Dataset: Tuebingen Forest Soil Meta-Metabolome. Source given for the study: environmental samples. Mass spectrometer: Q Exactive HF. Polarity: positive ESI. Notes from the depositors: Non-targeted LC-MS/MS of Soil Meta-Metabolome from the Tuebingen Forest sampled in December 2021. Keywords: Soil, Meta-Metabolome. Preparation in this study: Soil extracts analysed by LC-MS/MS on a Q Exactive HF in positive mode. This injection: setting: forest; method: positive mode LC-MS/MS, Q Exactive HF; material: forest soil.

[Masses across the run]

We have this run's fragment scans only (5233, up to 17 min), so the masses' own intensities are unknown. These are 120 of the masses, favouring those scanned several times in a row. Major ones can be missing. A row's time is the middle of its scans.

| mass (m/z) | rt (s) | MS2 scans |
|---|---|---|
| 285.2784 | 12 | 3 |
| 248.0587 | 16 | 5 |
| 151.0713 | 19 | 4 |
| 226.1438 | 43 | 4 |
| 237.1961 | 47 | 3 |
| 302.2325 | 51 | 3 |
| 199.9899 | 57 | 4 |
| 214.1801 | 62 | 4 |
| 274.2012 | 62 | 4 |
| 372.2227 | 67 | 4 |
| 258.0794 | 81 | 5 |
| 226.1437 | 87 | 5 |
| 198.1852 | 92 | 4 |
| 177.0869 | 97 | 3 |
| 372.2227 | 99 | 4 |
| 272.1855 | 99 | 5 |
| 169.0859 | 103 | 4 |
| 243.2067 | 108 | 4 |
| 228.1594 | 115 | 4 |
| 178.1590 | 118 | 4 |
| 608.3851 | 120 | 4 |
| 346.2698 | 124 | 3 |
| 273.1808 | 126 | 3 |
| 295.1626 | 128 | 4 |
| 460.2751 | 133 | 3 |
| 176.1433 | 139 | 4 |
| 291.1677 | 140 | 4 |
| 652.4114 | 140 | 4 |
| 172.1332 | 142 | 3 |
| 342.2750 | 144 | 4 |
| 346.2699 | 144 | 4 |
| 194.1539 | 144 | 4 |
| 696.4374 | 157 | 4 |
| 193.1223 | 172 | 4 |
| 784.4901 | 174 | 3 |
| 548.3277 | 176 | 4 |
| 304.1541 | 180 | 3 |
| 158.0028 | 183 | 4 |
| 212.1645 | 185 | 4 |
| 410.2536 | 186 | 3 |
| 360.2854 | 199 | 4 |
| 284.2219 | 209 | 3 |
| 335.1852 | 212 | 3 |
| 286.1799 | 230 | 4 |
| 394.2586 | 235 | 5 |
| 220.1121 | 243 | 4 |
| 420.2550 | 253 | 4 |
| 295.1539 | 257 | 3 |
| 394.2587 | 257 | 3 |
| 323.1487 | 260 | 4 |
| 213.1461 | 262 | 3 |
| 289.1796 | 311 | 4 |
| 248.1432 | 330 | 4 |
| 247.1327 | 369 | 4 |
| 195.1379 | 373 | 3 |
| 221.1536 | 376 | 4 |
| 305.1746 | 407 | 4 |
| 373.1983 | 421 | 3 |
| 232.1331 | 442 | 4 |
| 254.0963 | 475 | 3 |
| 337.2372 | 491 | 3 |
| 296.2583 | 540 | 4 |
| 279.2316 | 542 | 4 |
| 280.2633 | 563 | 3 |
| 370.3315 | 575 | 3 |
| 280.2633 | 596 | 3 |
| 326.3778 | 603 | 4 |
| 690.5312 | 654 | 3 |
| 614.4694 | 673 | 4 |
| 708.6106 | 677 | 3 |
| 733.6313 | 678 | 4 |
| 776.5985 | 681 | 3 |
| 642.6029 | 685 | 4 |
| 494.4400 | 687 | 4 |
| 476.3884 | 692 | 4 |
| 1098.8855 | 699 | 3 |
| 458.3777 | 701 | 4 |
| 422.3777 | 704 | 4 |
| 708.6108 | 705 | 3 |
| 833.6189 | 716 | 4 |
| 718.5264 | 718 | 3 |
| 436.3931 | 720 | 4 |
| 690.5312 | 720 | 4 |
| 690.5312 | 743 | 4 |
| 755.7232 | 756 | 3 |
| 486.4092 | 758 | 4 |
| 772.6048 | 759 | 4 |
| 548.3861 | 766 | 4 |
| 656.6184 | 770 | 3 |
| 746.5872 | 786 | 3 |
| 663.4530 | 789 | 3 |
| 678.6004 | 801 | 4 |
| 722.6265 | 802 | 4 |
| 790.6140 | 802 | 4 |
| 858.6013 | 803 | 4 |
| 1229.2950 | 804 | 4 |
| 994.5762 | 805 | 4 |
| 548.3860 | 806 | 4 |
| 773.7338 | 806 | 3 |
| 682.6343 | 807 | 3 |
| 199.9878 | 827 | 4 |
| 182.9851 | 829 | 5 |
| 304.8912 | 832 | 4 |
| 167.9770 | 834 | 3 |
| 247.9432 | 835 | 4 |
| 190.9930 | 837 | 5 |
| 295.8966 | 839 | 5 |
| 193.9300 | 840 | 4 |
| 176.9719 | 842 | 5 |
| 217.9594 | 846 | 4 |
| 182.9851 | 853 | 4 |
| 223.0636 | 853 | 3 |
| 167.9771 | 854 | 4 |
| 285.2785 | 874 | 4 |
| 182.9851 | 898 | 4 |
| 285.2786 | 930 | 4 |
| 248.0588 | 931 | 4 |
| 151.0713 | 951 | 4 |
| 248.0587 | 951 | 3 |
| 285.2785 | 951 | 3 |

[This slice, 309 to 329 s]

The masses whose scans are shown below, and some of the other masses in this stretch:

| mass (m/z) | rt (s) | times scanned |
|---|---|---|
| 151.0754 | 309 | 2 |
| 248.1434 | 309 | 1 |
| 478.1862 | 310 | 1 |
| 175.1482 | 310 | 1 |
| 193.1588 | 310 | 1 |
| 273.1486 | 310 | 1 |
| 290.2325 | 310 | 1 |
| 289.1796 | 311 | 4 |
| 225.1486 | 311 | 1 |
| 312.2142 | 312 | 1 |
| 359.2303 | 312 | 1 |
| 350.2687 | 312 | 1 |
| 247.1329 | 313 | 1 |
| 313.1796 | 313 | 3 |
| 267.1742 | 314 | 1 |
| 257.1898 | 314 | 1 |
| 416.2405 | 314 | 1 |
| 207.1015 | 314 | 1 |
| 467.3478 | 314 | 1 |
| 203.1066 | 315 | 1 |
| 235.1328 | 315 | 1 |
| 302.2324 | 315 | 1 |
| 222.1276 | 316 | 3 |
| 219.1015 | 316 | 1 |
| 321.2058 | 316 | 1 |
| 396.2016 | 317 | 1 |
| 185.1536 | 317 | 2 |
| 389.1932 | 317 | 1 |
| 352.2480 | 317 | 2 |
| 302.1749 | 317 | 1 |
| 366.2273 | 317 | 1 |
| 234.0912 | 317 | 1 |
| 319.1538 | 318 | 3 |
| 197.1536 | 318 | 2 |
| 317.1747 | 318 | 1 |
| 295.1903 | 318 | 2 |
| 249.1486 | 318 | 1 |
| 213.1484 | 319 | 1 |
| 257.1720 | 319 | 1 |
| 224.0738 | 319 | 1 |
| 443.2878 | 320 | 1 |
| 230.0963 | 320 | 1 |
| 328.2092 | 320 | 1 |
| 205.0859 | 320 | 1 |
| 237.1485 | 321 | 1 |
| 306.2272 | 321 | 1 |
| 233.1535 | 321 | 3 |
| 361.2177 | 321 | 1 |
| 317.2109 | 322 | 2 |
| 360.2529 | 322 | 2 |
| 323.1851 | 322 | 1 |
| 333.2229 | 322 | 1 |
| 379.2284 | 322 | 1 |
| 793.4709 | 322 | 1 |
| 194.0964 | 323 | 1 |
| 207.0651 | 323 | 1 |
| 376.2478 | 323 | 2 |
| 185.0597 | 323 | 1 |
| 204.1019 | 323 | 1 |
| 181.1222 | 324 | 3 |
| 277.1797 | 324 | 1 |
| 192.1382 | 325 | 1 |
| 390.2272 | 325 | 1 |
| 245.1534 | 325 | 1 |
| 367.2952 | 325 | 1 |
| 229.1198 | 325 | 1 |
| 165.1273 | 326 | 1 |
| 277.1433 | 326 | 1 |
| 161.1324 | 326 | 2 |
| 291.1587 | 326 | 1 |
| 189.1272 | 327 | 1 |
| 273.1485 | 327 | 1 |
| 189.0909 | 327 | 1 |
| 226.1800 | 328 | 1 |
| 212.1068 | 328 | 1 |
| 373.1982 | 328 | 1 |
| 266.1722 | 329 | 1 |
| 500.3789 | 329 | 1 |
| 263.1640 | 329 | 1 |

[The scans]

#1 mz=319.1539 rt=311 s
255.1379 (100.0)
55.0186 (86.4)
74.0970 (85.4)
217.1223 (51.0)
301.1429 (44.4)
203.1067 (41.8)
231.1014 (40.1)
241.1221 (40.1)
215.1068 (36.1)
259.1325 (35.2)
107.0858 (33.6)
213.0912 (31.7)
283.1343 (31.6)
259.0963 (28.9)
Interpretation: C18H23O5+; most likely C18H22O5 as [M+H]+. No structure assigned.
Peak formulas, by exact mass:
  55.0186 C3H3O+
  107.0858 C8H11+
  203.1067 C13H15O2+
  213.0912 C14H13O2+
  215.1068 C14H15O2+
  217.1223 C14H17O2+
  231.1014 C14H15O3+ (loss of C4H8O2)
  241.1221 C16H17O2+ (loss of C2H6O3)
  255.1379 C17H19O2+ (loss of CH2O2 + H2O)
  259.0963 C15H15O4+ (loss of C3H8O)
  259.1325 C16H19O3+ (loss of C2H4O2)
  283.1343 C18H19O3+ (loss of 2 H2O)
  301.1429 C18H21O4+ (loss of H2O)

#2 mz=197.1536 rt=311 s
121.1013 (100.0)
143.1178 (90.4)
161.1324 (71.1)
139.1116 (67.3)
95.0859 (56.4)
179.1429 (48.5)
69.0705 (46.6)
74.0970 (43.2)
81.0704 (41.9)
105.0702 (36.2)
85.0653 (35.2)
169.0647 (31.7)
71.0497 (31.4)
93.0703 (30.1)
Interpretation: Composition C12H21O2+; not identified further.
Peak formulas, by exact mass:
  69.0705 C5H9+
  71.0497 C4H7O+
  81.0704 C6H9+
  85.0653 C5H9O+
  93.0703 C7H9+
  95.0859 C7H11+
  105.0702 C8H9+
  139.1116 C9H15O+ (loss of C3H6O)
  161.1324 C12H17+ (loss of 2 H2O)
  179.1429 C12H19O+ (loss of H2O)

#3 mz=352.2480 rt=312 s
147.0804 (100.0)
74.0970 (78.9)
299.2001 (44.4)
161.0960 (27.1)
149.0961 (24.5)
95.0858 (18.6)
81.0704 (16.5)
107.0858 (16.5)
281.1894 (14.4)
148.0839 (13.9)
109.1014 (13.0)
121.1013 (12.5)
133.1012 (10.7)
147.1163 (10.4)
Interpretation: Composition C20H34NO4+; not identified further.
Peak formulas, by exact mass:
  81.0704 C6H9+
  95.0858 C7H11+
  107.0858 C8H11+
  109.1014 C8H13+
  147.0804 C10H11O+
  149.0961 C10H13O+
  161.0960 C11H13O+
  281.1894 C20H25O+
  299.2001 C20H27O2+ (loss of 2 H2O + NH3)

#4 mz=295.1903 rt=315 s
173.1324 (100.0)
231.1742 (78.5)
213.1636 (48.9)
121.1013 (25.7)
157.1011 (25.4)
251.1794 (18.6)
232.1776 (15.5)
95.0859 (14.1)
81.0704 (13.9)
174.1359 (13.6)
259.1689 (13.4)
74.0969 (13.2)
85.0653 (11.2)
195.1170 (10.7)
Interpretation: C17H27O4+; most likely C17H26O4 as [M+H]+. No structure assigned.
Peak formulas, by exact mass:
  81.0704 C6H9+
  85.0653 C5H9O+
  95.0859 C7H11+
  157.1011 C12H13+
  173.1324 C13H17+
  195.1170 C15H15+
  213.1636 C16H21+
  231.1742 C16H23O+ (loss of CH2O2 + H2O)
  259.1689 C17H23O2+ (loss of 2 H2O)

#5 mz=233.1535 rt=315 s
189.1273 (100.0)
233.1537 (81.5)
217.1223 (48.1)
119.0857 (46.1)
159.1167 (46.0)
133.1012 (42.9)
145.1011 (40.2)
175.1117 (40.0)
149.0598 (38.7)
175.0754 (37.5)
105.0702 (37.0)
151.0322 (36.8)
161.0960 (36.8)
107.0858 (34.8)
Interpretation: Composition C15H21O2+; not identified further.
Peak formulas, by exact mass:
  105.0702 C8H9+
  107.0858 C8H11+
  119.0857 C9H11+
  149.0598 C9H9O2+ (loss of C6H12)
  161.0960 C11H13O+ (loss of C4H8O)
  175.0754 C11H11O2+ (loss of C4H10)
  175.1117 C12H15O+ (loss of C3H6O)
  189.1273 C13H17O+ (loss of C2H4O)
  217.1223 C14H17O2+ (loss of CH4)
  233.1537 C15H21O2+ (precursor)

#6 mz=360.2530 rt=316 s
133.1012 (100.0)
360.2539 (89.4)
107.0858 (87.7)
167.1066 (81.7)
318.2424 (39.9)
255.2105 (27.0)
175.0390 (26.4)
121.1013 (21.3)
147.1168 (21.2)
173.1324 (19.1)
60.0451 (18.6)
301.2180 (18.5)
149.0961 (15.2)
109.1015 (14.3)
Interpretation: Composition C22H34NO3+; not identified further.
Peak formulas, by exact mass:
  60.0451 C2H6NO+
  107.0858 C8H11+
  109.1015 C8H13+
  149.0961 C10H13O+
  167.1066 C10H15O2+
  173.1324 C13H17+
  175.0390 C10H7O3+
  255.2105 C19H27+
  318.2424 C20H32NO2+ (loss of C2H2O)
  360.2539 C22H34NO3+ (precursor)

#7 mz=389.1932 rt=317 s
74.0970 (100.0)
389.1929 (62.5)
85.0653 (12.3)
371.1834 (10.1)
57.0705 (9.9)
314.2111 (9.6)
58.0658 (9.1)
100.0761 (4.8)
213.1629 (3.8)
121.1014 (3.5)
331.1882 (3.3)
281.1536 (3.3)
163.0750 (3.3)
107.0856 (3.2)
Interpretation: C20H30NaO6+; most likely C20H30O6 as [M+Na]+. No structure assigned. Some main peaks are unassigned, so the spectrum may be mixed.

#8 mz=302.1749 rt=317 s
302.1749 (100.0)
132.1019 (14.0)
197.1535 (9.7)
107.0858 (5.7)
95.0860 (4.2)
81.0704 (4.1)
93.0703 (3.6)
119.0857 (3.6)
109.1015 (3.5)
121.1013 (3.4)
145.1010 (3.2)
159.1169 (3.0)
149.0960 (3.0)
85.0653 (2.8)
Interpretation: Tentative composition C18H24NO3+.
Peak formulas, by exact mass:
  81.0704 C6H9+
  85.0653 C5H9O+
  93.0703 C7H9+
  95.0860 C7H11+
  107.0858 C8H11+
  109.1015 C8H13+
  119.0857 C9H11+
  132.1019 C6H14NO2+
  149.0960 C10H13O+
  197.1535 C12H21O2+
  302.1749 C18H24NO3+ (precursor)

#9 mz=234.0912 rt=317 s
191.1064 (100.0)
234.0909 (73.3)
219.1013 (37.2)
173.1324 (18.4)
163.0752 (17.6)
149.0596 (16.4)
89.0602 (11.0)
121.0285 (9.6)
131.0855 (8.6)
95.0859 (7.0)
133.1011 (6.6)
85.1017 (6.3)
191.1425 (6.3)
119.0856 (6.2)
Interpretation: Low-mass fragments fit 95.0859 C7H11+, 89.0602 C4H9O2+, 85.1017 C6H13+. No formula scored well. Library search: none.

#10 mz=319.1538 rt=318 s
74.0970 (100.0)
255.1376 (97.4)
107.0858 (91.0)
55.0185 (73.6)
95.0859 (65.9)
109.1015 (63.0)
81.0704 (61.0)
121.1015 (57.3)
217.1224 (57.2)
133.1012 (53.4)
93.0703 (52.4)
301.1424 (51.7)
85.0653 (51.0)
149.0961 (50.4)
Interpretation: C18H23O5+; most likely C18H22O5 as [M+H]+. No structure assigned.
Peak formulas, by exact mass:
  55.0185 C3H3O+
  81.0704 C6H9+
  85.0653 C5H9O+
  93.0703 C7H9+
  95.0859 C7H11+
  107.0858 C8H11+
  109.1015 C8H13+
  149.0961 C10H13O+
  217.1224 C14H17O2+
  255.1376 C17H19O2+ (loss of CH2O2 + H2O)

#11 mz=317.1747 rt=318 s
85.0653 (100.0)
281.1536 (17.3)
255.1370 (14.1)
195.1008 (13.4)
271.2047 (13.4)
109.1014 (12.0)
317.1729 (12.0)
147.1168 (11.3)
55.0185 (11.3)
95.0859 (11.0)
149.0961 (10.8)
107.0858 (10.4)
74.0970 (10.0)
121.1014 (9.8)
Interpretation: C19H25O4+; most likely C19H24O4 as [M+H]+. No structure assigned.
Peak formulas, by exact mass:
  55.0185 C3H3O+
  85.0653 C5H9O+
  95.0859 C7H11+
  107.0858 C8H11+
  109.1014 C8H13+
  149.0961 C10H13O+
  281.1536 C19H21O2+ (loss of 2 H2O)
  317.1729 C19H25O4+ (precursor)

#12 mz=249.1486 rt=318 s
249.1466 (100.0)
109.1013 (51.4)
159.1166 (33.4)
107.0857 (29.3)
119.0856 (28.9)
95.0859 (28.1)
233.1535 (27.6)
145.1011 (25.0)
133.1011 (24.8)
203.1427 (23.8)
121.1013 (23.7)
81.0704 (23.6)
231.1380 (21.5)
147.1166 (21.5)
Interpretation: Formula only (level 4): C15H20O3, [M+H]+.
Peak formulas, by exact mass:
  81.0704 C6H9+
  95.0859 C7H11+
  107.0857 C8H11+
  109.1013 C8H13+
  119.0856 C9H11+
  203.1427 C14H19O+ (loss of CH2O2)
  231.1380 C15H19O2+ (loss of H2O)
  249.1466 C15H21O3+ (precursor)

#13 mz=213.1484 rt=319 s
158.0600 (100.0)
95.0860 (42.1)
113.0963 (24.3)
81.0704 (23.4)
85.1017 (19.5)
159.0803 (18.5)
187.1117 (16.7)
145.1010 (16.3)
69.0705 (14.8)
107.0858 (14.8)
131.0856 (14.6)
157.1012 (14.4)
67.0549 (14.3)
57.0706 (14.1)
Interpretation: Composition C12H21O3+; not identified further.
Peak formulas, by exact mass:
  57.0706 C4H9+
  67.0549 C5H7+
  69.0705 C5H9+
  81.0704 C6H9+
  85.1017 C6H13+
  95.0860 C7H11+
  107.0858 C8H11+
  113.0963 C7H13O+

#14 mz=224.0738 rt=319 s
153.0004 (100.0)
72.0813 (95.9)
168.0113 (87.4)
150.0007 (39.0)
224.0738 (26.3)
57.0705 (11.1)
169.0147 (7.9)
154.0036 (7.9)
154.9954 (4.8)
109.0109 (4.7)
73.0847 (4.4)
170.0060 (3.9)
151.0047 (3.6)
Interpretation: C11H14NO2S+; most likely C11H13NO2S as [M+H]+. No structure assigned.
Candidates for C11H13NO2S [M+H]+, with the chance of each:
  2-butyl-1-oxo-1,2-benzothiazol-3-one, CCCCN1C(=O)c2ccccc2S1=O, p=26%
  2-(2-methylpropyl)-1-oxo-1,2-benzothiazol-3-one, CC(C)CN1C(=O)c2ccccc2S1=O, p=7%
  not listed, p=67%
Peak formulas, by exact mass:
  57.0705 C4H9+
  72.0813 C4H10N+
  109.0109 C6H5S+
  150.0007 C7H4NOS+ (loss of C4H10O)
  153.0004 C7H5O2S+ (loss of C4H9N)
  168.0113 C7H6NO2S+ (loss of C4H8)
  224.0738 C11H14NO2S+ (precursor)

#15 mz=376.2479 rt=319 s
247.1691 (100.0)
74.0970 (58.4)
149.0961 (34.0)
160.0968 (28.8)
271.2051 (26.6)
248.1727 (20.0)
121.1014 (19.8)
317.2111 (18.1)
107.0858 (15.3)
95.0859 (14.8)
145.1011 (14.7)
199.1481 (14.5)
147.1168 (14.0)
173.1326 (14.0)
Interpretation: Tentative composition C22H34NO4+.
Peak formulas, by exact mass:
  95.0859 C7H11+
  107.0858 C8H11+
  149.0961 C10H13O+
  160.0968 C7H14NO3+
  173.1326 C13H17+
  199.1481 C15H19+
  247.1691 C16H23O2+
  271.2051 C19H27O+
  317.2111 C20H29O3+ (loss of C2H5NO)

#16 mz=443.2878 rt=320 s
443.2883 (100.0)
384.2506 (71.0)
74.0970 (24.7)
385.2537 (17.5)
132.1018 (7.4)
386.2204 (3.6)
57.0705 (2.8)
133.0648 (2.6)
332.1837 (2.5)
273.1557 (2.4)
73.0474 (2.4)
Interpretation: Low-mass fragments fit 132.1018 C6H14NO2+, 74.0970 C4H12N+. Tentative formulas, best first: C19H44N2O7P+, score 0.27. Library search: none.

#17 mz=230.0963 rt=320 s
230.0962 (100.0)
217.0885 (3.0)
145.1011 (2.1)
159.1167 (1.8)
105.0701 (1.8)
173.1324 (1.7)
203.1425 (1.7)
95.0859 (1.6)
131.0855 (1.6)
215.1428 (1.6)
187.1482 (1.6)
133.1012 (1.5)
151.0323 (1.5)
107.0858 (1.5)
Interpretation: Low-mass fragments fit 107.0858 C8H11+, 105.0701 C8H9+, 95.0859 C7H11+. No formula scored well. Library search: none.

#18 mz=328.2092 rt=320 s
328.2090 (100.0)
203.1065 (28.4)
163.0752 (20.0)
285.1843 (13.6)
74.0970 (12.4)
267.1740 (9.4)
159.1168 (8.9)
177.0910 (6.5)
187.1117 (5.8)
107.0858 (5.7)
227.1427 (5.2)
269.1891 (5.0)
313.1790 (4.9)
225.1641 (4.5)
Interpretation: Tentative composition C15H31NNaO5+. This ion alone may not settle the call.
Peak formulas, by exact mass:
  74.0970 C4H12N+
  107.0858 C8H11+
  163.0752 C10H11O2+
  177.0910 C11H13O2+
  187.1117 C13H15O+
  328.2090 C15H31NNaO5+ (precursor)

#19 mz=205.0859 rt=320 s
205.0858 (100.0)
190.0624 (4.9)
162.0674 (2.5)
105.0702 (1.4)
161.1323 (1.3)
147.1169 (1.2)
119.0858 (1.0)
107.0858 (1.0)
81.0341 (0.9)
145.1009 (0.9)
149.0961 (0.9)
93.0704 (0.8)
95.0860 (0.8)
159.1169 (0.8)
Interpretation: Composition C12H13O3+; not identified further.
Peak formulas, by exact mass:
  81.0341 C5H5O+
  93.0704 C7H9+
  105.0702 C8H9+
  107.0858 C8H11+ (loss of C4H2O3)
  119.0858 C9H11+ (loss of C3H2O3)
  149.0961 C10H13O+ (loss of C2O2)
  162.0674 C10H10O2+•
  190.0624 C11H10O3+•
  205.0858 C12H13O3+ (precursor)

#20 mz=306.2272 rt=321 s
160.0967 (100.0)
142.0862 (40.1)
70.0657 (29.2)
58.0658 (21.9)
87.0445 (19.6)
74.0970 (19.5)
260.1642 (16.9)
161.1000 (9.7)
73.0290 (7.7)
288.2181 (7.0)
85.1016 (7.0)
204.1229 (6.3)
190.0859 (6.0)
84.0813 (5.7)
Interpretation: Tentative composition C15H32NO5+.
Peak formulas, by exact mass:
  58.0658 C3H8N+
  70.0657 C4H8N+
  73.0290 C3H5O2+
  74.0970 C4H12N+
  84.0813 C5H10N+
  85.1016 C6H13+
  87.0445 C4H7O2+
  142.0862 C7H12NO2+
  160.0967 C7H14NO3+
  204.1229 C9H18NO4+
  288.2181 C15H30NO4+ (loss of H2O)

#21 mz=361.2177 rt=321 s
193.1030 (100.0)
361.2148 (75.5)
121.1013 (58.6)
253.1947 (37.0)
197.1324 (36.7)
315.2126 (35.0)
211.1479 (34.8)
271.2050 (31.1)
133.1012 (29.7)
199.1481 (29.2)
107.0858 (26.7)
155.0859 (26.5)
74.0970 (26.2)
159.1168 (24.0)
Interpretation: Neutral losses: CH2O2 to 315.2126. Low-mass fragments fit 155.0859 C12H11+, 107.0858 C8H11+. No formula scored well. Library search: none.

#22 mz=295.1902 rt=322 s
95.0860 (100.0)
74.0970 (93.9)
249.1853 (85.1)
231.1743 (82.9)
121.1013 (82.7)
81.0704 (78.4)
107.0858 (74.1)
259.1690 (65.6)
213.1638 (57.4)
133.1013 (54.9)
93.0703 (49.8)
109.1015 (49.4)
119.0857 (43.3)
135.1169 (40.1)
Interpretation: C17H27O4+; most likely C17H26O4 as [M+H]+. No structure assigned.
Peak formulas, by exact mass:
  81.0704 C6H9+
  93.0703 C7H9+
  95.0860 C7H11+
  107.0858 C8H11+
  109.1015 C8H13+
  119.0857 C9H11+
  135.1169 C10H15+
  213.1638 C16H21+
  231.1743 C16H23O+ (loss of CH2O2 + H2O)
  249.1853 C16H25O2+ (loss of CH2O2)
  259.1690 C17H23O2+ (loss of 2 H2O)

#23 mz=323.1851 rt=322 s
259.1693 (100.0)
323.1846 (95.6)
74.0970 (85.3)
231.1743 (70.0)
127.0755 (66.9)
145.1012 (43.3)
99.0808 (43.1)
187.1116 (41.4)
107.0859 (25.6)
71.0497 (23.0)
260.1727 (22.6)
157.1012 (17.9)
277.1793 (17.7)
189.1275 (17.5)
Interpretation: C18H27O5+; most likely C18H26O5 as [M+H]+. No structure assigned.
Peak formulas, by exact mass:
  71.0497 C4H7O+
  99.0808 C6H11O+
  107.0859 C8H11+
  127.0755 C7H11O2+
  157.1012 C12H13+
  187.1116 C13H15O+
  189.1275 C13H17O+
  231.1743 C16H23O+ (loss of C2H4O4)
  259.1693 C17H23O2+ (loss of CH2O2 + H2O)
  277.1793 C17H25O3+ (loss of CH2O2)
  323.1846 C18H27O5+ (precursor)

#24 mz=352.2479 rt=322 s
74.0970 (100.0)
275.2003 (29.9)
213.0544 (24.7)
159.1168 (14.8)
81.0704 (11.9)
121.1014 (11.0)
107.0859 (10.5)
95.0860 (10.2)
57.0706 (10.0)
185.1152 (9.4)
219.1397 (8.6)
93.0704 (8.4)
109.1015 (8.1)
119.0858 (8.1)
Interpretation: Tentative composition C20H34NO4+.
Peak formulas, by exact mass:
  57.0706 C4H9+
  81.0704 C6H9+
  93.0704 C7H9+
  95.0860 C7H11+
  107.0859 C8H11+
  109.1015 C8H13+
  119.0858 C9H11+
  275.2003 C18H27O2+ (loss of C2H7NO2)

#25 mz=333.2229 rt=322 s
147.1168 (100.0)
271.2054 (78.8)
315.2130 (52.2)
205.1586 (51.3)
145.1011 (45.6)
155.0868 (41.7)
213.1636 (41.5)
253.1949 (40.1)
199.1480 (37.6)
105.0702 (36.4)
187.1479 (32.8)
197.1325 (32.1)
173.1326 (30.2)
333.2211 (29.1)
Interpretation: Neutral losses: H2O to 315.2130. Low-mass fragments fit 173.1326 C13H17+, 105.0702 C8H9+. No formula scored well. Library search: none.

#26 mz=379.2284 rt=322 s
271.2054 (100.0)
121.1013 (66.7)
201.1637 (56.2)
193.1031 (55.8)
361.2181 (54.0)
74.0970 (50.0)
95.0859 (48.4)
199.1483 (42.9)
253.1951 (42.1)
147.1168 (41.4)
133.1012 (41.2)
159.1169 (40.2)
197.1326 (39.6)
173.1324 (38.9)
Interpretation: Neutral losses: H2O to 361.2181. Low-mass fragments fit 173.1324 C13H17+, 95.0859 C7H11+, 74.0970 C4H12N+. No formula scored well. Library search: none.

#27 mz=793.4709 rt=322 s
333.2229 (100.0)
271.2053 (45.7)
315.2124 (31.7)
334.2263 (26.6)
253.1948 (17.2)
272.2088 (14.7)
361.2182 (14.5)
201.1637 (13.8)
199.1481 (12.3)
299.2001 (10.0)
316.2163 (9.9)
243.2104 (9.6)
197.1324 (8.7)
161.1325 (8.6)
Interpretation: Low-mass fragments fit 161.1325 C12H17+. No formula scored well. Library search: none.

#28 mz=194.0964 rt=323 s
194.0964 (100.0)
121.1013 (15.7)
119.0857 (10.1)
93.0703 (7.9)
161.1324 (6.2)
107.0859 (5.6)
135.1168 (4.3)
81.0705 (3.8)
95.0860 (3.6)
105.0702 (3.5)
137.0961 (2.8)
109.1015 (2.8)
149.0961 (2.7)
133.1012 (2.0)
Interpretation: Low-mass fragments fit 93.0703 C7H9+. No formula scored well. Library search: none.

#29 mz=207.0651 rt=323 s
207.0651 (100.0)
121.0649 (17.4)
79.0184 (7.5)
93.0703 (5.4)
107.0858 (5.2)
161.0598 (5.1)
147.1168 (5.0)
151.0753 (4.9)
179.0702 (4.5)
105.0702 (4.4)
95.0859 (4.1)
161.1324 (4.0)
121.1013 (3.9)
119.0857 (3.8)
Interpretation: Composition C11H11O4+; not identified further.
Peak formulas, by exact mass:
  79.0184 C5H3O+
  93.0703 C7H9+
  105.0702 C8H9+
  107.0858 C8H11+ (loss of C3O4)
  119.0857 C9H11+ (loss of C2O4)
  121.0649 C8H9O+ (loss of C3H2O3)
  151.0753 C9H11O2+ (loss of C2O2)
  161.0598 C10H9O2+ (loss of CH2O2)
  179.0702 C10H11O3+ (loss of CO)
  207.0651 C11H11O4+ (precursor)

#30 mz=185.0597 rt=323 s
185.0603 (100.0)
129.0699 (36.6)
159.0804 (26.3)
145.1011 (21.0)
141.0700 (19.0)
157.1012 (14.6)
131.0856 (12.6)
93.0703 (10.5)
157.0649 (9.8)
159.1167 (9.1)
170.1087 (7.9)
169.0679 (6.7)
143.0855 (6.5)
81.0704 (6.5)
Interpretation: Composition C12H9O2+; not identified further.

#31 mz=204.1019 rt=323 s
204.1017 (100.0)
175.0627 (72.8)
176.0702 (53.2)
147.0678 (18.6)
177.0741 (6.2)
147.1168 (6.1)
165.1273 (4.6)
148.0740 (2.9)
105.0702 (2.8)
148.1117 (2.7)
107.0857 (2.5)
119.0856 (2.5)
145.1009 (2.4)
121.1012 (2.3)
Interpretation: C12H14NO2+; most likely C12H13NO2 as [M+H]+. No structure assigned.
Peak formulas, by exact mass:
  147.0678 C9H9NO+•
  175.0627 C10H9NO2+•
  176.0702 C10H10NO2+ (loss of C2H4)
  204.1017 C12H14NO2+ (precursor)

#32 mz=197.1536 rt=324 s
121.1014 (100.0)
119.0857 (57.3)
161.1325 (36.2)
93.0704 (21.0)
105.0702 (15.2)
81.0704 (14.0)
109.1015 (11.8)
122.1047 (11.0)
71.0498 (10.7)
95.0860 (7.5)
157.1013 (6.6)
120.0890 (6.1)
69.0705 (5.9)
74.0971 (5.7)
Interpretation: Composition C12H21O2+; not identified further.
Peak formulas, by exact mass:
  69.0705 C5H9+
  71.0498 C4H7O+
  81.0704 C6H9+
  93.0704 C7H9+
  95.0860 C7H11+
  105.0702 C8H9+
  109.1015 C8H13+ (loss of C4H8O2)
  119.0857 C9H11+
  161.1325 C12H17+ (loss of 2 H2O)

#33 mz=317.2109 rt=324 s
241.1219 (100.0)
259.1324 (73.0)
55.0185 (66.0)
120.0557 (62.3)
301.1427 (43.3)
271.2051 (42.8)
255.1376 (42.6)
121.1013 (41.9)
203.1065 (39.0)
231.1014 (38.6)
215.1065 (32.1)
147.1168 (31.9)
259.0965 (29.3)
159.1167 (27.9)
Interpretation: C20H29O3+; most likely C20H28O3 as [M+H]+. No structure assigned.
Candidates for C20H28O3 [M+H]+, with the chance of each:
  Spongia-13(16),14-dien-19-oic acid, CC1(C(=O)O)CCCC2(C)C1CCC1(C)c3cocc3CCC12, p=6%
  C=C1C(=O)C23CCC4C(C)(C(=O)O)CCCC4(C)C2CCC1C3, p=4%
  C=CC1(C)CC2CCC3C(C)(C(=O)O)CCCC3(C)C2=CC1=O, p=4%
  not listed, p=86%
Peak formulas, by exact mass:
  55.0185 C3H3O+
  203.1065 C13H15O2+
  215.1065 C14H15O2+
  231.1014 C14H15O3+ (loss of C6H14)
  255.1376 C17H19O2+
  259.1324 C16H19O3+ (loss of C4H10)
  271.2051 C19H27O+ (loss of CH2O2)

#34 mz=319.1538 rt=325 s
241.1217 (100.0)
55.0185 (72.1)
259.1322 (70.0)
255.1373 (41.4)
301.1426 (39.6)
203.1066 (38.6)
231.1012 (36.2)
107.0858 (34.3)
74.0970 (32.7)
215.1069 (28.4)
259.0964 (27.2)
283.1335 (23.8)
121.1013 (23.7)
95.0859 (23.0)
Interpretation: C18H23O5+; most likely C18H22O5 as [M+H]+. No structure assigned.
Peak formulas, by exact mass:
  55.0185 C3H3O+
  95.0859 C7H11+
  107.0858 C8H11+
  203.1066 C13H15O2+
  215.1069 C14H15O2+
  231.1012 C14H15O3+ (loss of C4H8O2)
  241.1217 C16H17O2+ (loss of C2H6O3)
  259.0964 C15H15O4+ (loss of C3H8O)
  283.1335 C18H19O3+ (loss of 2 H2O)

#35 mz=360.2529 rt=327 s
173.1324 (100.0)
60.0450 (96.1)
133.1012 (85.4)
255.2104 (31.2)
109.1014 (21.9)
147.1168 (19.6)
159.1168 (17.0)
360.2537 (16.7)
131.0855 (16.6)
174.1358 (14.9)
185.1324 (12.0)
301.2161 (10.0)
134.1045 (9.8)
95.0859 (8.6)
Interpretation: C22H34NO3+; most likely C22H33NO3 as [M+H]+. No structure assigned.
Peak formulas, by exact mass:
  60.0450 C2H6NO+
  95.0859 C7H11+
  109.1014 C8H13+
  173.1324 C13H17+
  185.1324 C14H17+
  255.2104 C19H27+
  301.2161 C20H29O2+ (loss of C2H5NO)
  360.2537 C22H34NO3+ (precursor)

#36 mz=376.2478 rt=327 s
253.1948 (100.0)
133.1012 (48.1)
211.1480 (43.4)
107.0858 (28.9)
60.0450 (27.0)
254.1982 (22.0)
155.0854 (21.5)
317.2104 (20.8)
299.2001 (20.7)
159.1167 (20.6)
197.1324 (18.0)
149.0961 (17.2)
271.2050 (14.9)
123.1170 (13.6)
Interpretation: Composition C22H34NO4+; not identified further. Class: Prenol lipids.
Peak formulas, by exact mass:
  107.0858 C8H11+
  123.1170 C9H15+
  149.0961 C10H13O+
  155.0854 C12H11+
  197.1324 C15H17+
  211.1480 C16H19+
  253.1948 C19H25+
  299.2001 C20H27O2+ (loss of C2H7NO2)

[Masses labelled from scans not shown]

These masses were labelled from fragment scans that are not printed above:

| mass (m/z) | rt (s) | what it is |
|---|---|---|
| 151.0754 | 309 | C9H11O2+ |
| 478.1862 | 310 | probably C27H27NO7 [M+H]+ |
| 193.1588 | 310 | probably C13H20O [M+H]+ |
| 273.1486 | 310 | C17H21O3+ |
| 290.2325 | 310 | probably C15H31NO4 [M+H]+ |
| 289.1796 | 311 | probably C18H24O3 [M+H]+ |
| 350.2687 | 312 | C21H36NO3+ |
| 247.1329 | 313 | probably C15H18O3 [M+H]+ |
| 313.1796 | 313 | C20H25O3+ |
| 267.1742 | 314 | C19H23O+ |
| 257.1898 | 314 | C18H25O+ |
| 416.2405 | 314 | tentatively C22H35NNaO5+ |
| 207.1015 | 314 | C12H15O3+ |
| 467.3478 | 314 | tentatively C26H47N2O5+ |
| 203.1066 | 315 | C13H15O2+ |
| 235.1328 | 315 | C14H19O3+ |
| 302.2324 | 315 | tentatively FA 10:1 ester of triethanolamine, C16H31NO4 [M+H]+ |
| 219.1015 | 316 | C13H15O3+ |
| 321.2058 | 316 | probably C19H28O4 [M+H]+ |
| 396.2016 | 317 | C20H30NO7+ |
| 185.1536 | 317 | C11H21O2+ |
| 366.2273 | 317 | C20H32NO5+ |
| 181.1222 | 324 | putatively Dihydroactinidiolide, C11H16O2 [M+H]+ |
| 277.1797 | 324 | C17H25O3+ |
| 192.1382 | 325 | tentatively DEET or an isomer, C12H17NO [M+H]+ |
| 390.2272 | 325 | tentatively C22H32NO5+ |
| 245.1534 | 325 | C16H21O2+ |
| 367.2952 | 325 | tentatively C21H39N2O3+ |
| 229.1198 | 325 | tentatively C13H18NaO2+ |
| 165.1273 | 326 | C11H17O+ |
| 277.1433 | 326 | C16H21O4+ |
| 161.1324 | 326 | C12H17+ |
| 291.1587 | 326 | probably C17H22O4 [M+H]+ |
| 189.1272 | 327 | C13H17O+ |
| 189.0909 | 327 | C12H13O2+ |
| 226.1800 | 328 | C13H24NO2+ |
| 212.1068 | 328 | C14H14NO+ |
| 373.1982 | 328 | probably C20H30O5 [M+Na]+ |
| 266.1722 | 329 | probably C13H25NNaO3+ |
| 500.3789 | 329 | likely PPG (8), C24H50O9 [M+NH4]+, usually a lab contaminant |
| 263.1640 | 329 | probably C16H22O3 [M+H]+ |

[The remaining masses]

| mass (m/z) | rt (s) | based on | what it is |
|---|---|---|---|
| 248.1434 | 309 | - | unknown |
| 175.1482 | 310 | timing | probably [M+H-H2O]+ of the molecule that gives 193.1588 (C13H20O) |
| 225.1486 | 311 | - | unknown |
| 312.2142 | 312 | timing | probably [M+Na]+ of the molecule that gives 290.2325 (C15H31NO4) |
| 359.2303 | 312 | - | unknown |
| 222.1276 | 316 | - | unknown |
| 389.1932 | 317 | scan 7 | probably C20H30O6 [M+Na]+ (the spectrum may be mixed) |
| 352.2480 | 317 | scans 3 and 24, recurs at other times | C20H34NO4+ (perhaps background, or a peak's tail) |
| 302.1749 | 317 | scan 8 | tentatively C18H24NO3+ |
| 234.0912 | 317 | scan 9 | unknown |
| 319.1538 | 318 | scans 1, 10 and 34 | probably C18H22O5 [M+H]+ |
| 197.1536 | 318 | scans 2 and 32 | C12H21O2+ |
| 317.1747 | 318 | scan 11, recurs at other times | probably C19H24O4 [M+H]+ (perhaps background, or a peak's tail) |
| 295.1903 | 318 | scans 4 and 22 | probably C17H26O4 [M+H]+ |
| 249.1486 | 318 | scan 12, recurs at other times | probably C15H20O3 [M+H]+ (perhaps background, or a peak's tail) |
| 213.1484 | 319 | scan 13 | C12H21O3+ |
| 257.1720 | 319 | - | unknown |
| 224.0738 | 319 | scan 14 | probably C11H13NO2S [M+H]+ |
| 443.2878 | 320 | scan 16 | unknown |
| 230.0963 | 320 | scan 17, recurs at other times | unknown (perhaps background, or a peak's tail) |
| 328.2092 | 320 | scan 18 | tentatively C15H31NNaO5+ |
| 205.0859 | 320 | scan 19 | C12H13O3+ |
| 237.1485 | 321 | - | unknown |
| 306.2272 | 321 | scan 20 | tentatively C15H32NO5+ |
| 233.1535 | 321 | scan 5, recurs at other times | C15H21O2+ (perhaps background, or a peak's tail) |
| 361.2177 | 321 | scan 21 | unknown |
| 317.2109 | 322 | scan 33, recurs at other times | probably C20H28O3 [M+H]+ (perhaps background, or a peak's tail) |
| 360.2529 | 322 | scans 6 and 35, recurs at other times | probably C22H33NO3 [M+H]+ (perhaps background, or a peak's tail) |
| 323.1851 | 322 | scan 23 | probably C18H26O5 [M+H]+ |
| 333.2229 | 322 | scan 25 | unknown |
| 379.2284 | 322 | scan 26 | unknown |
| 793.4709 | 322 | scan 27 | unknown |
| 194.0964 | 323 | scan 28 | unknown |
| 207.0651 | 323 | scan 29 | C11H11O4+ |
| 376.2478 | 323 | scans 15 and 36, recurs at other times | tentatively C22H34NO4+ (perhaps background, or a peak's tail) |
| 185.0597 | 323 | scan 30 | probably C12H9O2+ |
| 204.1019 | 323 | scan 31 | probably C12H13NO2 [M+H]+ |
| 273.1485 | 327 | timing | probably [M+H-H2O]+ of the molecule that gives 291.1587 (C17H22O4) |

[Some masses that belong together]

- At 310 s, 2 masses probably come from one molecule, C13H20O: 193.1588 [M+H]+ and 175.1482 [M+H-H2O]+.
- At 310 s, 2 masses probably come from one molecule, C15H31NO4: 290.2325 [M+H]+ and 312.2142 [M+Na]+.
- At 326 s, 2 masses probably come from one molecule, C17H22O4: 291.1587 [M+H]+ and 273.1485 [M+H-H2O]+.